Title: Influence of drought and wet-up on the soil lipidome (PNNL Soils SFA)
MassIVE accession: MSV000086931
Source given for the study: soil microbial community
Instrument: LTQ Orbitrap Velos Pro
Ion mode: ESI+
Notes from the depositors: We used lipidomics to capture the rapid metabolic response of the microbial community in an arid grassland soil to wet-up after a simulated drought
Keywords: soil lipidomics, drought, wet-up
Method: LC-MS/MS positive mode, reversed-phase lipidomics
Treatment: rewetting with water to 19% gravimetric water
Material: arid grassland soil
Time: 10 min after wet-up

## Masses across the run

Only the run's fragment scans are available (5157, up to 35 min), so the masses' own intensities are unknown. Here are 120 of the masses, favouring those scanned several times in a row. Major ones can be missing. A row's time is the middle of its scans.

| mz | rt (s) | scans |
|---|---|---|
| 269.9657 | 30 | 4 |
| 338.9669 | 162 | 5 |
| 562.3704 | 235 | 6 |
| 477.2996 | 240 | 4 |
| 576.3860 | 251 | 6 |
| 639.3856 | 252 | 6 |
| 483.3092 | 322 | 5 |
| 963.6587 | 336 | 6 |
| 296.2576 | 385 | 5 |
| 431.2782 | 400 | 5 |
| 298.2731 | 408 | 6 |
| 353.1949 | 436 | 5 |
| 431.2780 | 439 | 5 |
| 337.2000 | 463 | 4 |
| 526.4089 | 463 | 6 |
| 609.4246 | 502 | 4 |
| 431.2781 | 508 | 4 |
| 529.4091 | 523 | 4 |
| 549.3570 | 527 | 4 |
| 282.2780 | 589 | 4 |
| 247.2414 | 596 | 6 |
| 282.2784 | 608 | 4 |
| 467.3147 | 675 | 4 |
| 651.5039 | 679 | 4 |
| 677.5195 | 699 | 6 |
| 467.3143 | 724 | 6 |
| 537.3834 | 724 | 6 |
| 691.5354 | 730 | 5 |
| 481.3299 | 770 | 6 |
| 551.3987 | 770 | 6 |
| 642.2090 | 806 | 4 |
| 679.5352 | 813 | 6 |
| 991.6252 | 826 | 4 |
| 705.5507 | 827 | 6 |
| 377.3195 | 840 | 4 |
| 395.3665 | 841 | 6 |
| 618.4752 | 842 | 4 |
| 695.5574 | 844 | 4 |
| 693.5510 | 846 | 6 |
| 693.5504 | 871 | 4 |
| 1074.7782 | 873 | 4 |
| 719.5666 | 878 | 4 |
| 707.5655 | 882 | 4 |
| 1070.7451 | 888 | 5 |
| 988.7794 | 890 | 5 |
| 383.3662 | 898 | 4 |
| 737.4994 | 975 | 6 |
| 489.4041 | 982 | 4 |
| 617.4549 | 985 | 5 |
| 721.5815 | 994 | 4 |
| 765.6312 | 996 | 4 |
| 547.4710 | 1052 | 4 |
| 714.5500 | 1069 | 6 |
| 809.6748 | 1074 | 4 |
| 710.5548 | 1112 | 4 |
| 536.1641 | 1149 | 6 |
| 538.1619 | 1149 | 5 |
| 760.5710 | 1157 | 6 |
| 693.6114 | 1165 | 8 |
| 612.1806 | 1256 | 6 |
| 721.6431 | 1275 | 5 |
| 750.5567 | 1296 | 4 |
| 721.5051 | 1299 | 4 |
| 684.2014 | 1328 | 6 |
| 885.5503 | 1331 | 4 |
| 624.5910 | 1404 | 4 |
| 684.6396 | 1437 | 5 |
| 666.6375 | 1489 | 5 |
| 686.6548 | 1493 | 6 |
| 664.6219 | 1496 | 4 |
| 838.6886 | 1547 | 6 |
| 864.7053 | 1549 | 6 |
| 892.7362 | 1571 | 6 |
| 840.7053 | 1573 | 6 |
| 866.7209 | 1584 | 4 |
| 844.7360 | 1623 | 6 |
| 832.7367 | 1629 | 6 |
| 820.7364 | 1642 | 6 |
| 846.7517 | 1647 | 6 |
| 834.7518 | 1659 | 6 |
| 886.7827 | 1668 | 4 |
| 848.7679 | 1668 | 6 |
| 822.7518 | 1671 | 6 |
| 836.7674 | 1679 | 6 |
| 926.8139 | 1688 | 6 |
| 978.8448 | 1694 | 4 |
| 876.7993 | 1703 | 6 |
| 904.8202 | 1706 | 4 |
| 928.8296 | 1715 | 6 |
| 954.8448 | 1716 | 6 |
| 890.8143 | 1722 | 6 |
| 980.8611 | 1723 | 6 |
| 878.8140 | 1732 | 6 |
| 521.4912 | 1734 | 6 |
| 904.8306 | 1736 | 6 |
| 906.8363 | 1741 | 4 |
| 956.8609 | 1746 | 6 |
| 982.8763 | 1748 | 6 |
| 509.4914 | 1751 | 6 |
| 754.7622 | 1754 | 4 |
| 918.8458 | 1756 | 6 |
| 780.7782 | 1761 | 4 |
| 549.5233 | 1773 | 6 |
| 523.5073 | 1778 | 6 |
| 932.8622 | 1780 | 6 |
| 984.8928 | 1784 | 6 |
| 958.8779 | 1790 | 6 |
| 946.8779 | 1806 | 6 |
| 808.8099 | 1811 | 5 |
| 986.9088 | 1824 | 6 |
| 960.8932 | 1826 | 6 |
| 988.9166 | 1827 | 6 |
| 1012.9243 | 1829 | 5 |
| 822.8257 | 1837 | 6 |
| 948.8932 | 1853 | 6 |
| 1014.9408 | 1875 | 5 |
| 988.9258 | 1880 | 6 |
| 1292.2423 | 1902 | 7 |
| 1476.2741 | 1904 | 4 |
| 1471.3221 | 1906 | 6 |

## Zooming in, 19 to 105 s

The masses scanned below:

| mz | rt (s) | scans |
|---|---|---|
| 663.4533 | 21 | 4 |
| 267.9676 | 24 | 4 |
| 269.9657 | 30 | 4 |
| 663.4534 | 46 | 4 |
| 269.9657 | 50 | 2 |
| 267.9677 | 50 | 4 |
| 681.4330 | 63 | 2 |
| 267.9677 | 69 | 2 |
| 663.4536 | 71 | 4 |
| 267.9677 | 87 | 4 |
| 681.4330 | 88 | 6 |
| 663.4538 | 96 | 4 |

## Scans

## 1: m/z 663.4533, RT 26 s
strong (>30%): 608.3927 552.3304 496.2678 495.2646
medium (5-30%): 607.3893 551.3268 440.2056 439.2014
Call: The ion is C42H64O4P+. Much of the strong signal is not assigned to this ion.

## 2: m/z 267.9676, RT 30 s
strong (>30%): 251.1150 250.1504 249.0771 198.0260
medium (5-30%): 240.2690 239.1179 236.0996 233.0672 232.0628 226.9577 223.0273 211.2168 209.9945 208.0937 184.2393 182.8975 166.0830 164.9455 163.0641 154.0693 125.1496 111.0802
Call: Likely inorganic or metal-containing ion. This scan alone may not settle the call. Confidence 0.78.

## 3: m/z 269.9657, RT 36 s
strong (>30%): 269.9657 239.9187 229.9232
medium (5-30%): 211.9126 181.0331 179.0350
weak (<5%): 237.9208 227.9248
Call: Likely inorganic or metal-containing ion. Confidence 0.80.

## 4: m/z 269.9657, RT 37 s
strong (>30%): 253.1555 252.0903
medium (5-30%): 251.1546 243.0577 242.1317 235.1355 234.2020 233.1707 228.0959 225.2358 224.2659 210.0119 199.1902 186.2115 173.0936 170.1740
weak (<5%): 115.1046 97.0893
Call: Likely inorganic or metal-containing ion. This scan alone may not settle the call. Confidence 0.78.

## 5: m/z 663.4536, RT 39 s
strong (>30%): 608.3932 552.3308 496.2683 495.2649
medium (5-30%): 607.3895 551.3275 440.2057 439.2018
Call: The ion is C42H64O4P+.

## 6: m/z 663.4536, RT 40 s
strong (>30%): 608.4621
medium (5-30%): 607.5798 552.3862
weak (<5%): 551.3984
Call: The ion is C42H64O4P+. This scan alone may not settle the call. Much of the strong signal is not assigned to this ion.

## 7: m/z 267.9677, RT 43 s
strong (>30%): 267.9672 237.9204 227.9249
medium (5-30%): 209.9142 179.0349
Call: Likely inorganic or metal-containing ion. Confidence 0.80.

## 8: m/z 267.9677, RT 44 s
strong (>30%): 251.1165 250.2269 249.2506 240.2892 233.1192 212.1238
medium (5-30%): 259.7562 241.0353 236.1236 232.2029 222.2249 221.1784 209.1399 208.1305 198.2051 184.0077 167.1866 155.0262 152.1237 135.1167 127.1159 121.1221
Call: Likely inorganic or metal-containing ion. This scan alone may not settle the call. Confidence 0.78.

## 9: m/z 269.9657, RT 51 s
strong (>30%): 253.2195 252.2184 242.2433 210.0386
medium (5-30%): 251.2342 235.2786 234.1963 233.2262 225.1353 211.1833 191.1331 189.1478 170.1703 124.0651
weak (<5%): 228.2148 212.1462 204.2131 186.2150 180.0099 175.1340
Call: Likely inorganic or metal-containing ion. This scan alone may not settle the call. Confidence 0.78.

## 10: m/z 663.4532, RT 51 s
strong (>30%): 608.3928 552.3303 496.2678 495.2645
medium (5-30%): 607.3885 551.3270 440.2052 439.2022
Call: The ion is C42H64O4P+. Much of the strong signal is not assigned to this ion.

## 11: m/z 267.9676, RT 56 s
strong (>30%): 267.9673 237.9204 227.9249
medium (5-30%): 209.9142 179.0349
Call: Likely inorganic or metal-containing ion. Confidence 0.80.

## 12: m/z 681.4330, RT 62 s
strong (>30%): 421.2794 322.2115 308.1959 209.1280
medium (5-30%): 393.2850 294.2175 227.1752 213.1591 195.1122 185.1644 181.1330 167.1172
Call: Ion formula probably C37H57N6O6+. Confidence 0.61.
Peaks:
- 421.2794 C22H37N4O4+
- 393.2850 C21H37N4O3+
- 322.2115 C17H28N3O3+
- 308.1959 C16H26N3O3+
- 294.2175 C16H28N3O2+
- 227.1752 C12H23N2O2+
- 213.1591 C11H21N2O2+
- 209.1280 C11H17N2O2+
- 195.1122 C10H15N2O2+
- 185.1644 C10H21N2O+
- 181.1330 C10H17N2O+
- 167.1172 C9H15N2O+

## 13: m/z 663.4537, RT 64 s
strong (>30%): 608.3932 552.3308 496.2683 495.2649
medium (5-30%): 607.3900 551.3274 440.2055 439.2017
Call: The ion is C42H64O4P+.

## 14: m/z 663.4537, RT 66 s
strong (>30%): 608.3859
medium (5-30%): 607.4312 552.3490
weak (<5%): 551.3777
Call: The ion is C42H64O4P+. This scan alone may not settle the call. Much of the strong signal is not assigned to this ion.

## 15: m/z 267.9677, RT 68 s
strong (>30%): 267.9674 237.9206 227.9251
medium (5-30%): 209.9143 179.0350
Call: Likely inorganic or metal-containing ion. Confidence 0.80.

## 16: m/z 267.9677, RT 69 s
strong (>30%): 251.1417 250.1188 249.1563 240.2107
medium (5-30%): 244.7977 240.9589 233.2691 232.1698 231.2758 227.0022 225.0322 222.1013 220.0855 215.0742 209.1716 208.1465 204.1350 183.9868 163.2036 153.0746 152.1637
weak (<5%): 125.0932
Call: Likely inorganic or metal-containing ion. This scan alone may not settle the call. Confidence 0.78.

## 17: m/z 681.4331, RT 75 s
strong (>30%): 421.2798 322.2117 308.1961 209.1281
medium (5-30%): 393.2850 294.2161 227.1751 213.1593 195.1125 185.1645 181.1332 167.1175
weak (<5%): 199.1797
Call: Ion formula probably C37H57N6O6+. Confidence 0.61.
Peaks:
- 421.2798 C22H37N4O4+
- 393.2850 C21H37N4O3+
- 322.2117 C17H28N3O3+
- 308.1961 C16H26N3O3+
- 294.2161 C16H28N3O2+
- 227.1751 C12H23N2O2+
- 213.1593 C11H21N2O2+
- 209.1281 C11H17N2O2+
- 199.1797 C11H23N2O+
- 195.1125 C10H15N2O2+
- 185.1645 C10H21N2O+
- 181.1332 C10H17N2O+
- 167.1175 C9H15N2O+

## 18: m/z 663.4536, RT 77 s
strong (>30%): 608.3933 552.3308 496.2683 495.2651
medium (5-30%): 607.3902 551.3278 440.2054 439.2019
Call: The ion is C42H64O4P+.

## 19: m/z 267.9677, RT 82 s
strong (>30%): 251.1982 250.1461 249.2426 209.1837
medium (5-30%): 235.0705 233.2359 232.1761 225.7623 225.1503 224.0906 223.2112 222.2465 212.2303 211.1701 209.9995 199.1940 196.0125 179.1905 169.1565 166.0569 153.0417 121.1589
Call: Likely inorganic or metal-containing ion. This scan alone may not settle the call. Confidence 0.78.

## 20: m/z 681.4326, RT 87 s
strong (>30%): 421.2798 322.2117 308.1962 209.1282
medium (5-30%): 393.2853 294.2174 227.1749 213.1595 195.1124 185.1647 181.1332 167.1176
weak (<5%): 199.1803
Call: Ion formula probably C37H57N6O6+. Confidence 0.61.
Peaks:
- 421.2798 C22H37N4O4+
- 393.2853 C21H37N4O3+
- 322.2117 C17H28N3O3+
- 308.1962 C16H26N3O3+
- 294.2174 C16H28N3O2+
- 227.1749 C12H23N2O2+
- 213.1595 C11H21N2O2+
- 209.1282 C11H17N2O2+
- 199.1803 C11H23N2O+
- 195.1124 C10H15N2O2+
- 185.1647 C10H21N2O+
- 181.1332 C10H17N2O+
- 167.1176 C9H15N2O+

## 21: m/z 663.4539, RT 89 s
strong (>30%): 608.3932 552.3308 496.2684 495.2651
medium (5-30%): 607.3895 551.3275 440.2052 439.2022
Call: The ion is C42H64O4P+.

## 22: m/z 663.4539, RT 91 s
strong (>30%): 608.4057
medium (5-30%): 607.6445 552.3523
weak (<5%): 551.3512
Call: The ion is C42H64O4P+. This scan alone may not settle the call. Much of the strong signal is not assigned to this ion.

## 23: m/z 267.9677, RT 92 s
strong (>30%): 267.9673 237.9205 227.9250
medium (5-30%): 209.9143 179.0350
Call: Likely inorganic or metal-containing ion. Confidence 0.80.

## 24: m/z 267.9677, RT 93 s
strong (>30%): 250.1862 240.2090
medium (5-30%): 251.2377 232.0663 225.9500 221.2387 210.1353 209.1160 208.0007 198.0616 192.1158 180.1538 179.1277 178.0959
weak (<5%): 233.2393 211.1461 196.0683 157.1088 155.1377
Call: Likely inorganic or metal-containing ion. This scan alone may not settle the call. Confidence 0.78.

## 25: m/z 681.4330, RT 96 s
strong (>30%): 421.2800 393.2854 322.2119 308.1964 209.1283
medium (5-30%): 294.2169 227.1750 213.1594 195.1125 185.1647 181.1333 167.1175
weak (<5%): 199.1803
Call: Ion formula probably C37H57N6O6+. Confidence 0.61.
Peaks:
- 421.2800 C22H37N4O4+
- 393.2854 C21H37N4O3+
- 322.2119 C17H28N3O3+
- 308.1964 C16H26N3O3+
- 294.2169 C16H28N3O2+
- 227.1750 C12H23N2O2+
- 213.1594 C11H21N2O2+
- 209.1283 C11H17N2O2+
- 199.1803 C11H23N2O+
- 195.1125 C10H15N2O2+
- 185.1647 C10H21N2O+
- 181.1333 C10H17N2O+
- 167.1175 C9H15N2O+

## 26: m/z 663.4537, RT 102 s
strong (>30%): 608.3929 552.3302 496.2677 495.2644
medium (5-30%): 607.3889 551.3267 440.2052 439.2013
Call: The ion is C42H64O4P+. Much of the strong signal is not assigned to this ion.

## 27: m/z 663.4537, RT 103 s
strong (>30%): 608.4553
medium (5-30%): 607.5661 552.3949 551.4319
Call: The ion is C42H64O4P+. This scan alone may not settle the call. Much of the strong signal is not assigned to this ion.

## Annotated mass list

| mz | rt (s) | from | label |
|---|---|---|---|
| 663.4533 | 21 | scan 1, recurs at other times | probably C42H64O4P+ (the spectrum may be mixed) (perhaps background, or a peak's tail) |
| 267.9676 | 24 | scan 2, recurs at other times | probably an inorganic or metal-containing ion (perhaps background, or a peak's tail) |
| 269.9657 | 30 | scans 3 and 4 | probably an inorganic or metal-containing ion |
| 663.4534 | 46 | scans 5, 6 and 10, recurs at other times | probably C42H64O4P+ (perhaps background, or a peak's tail) |
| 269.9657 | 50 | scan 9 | probably an inorganic or metal-containing ion |
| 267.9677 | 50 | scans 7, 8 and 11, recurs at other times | probably an inorganic or metal-containing ion (perhaps background, or a peak's tail) |
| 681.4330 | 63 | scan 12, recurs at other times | tentatively C37H57N6O6+ (perhaps background, or a peak's tail) |
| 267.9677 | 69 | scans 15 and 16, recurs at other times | probably an inorganic or metal-containing ion (perhaps background, or a peak's tail) |
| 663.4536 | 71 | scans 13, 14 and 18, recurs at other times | probably C42H64O4P+ (perhaps background, or a peak's tail) |
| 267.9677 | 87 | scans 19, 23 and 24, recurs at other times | probably an inorganic or metal-containing ion (perhaps background, or a peak's tail) |
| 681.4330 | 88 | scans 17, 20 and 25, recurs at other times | tentatively C37H57N6O6+ (perhaps background, or a peak's tail) |
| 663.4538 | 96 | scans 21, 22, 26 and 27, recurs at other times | probably C42H64O4P+ (perhaps background, or a peak's tail) |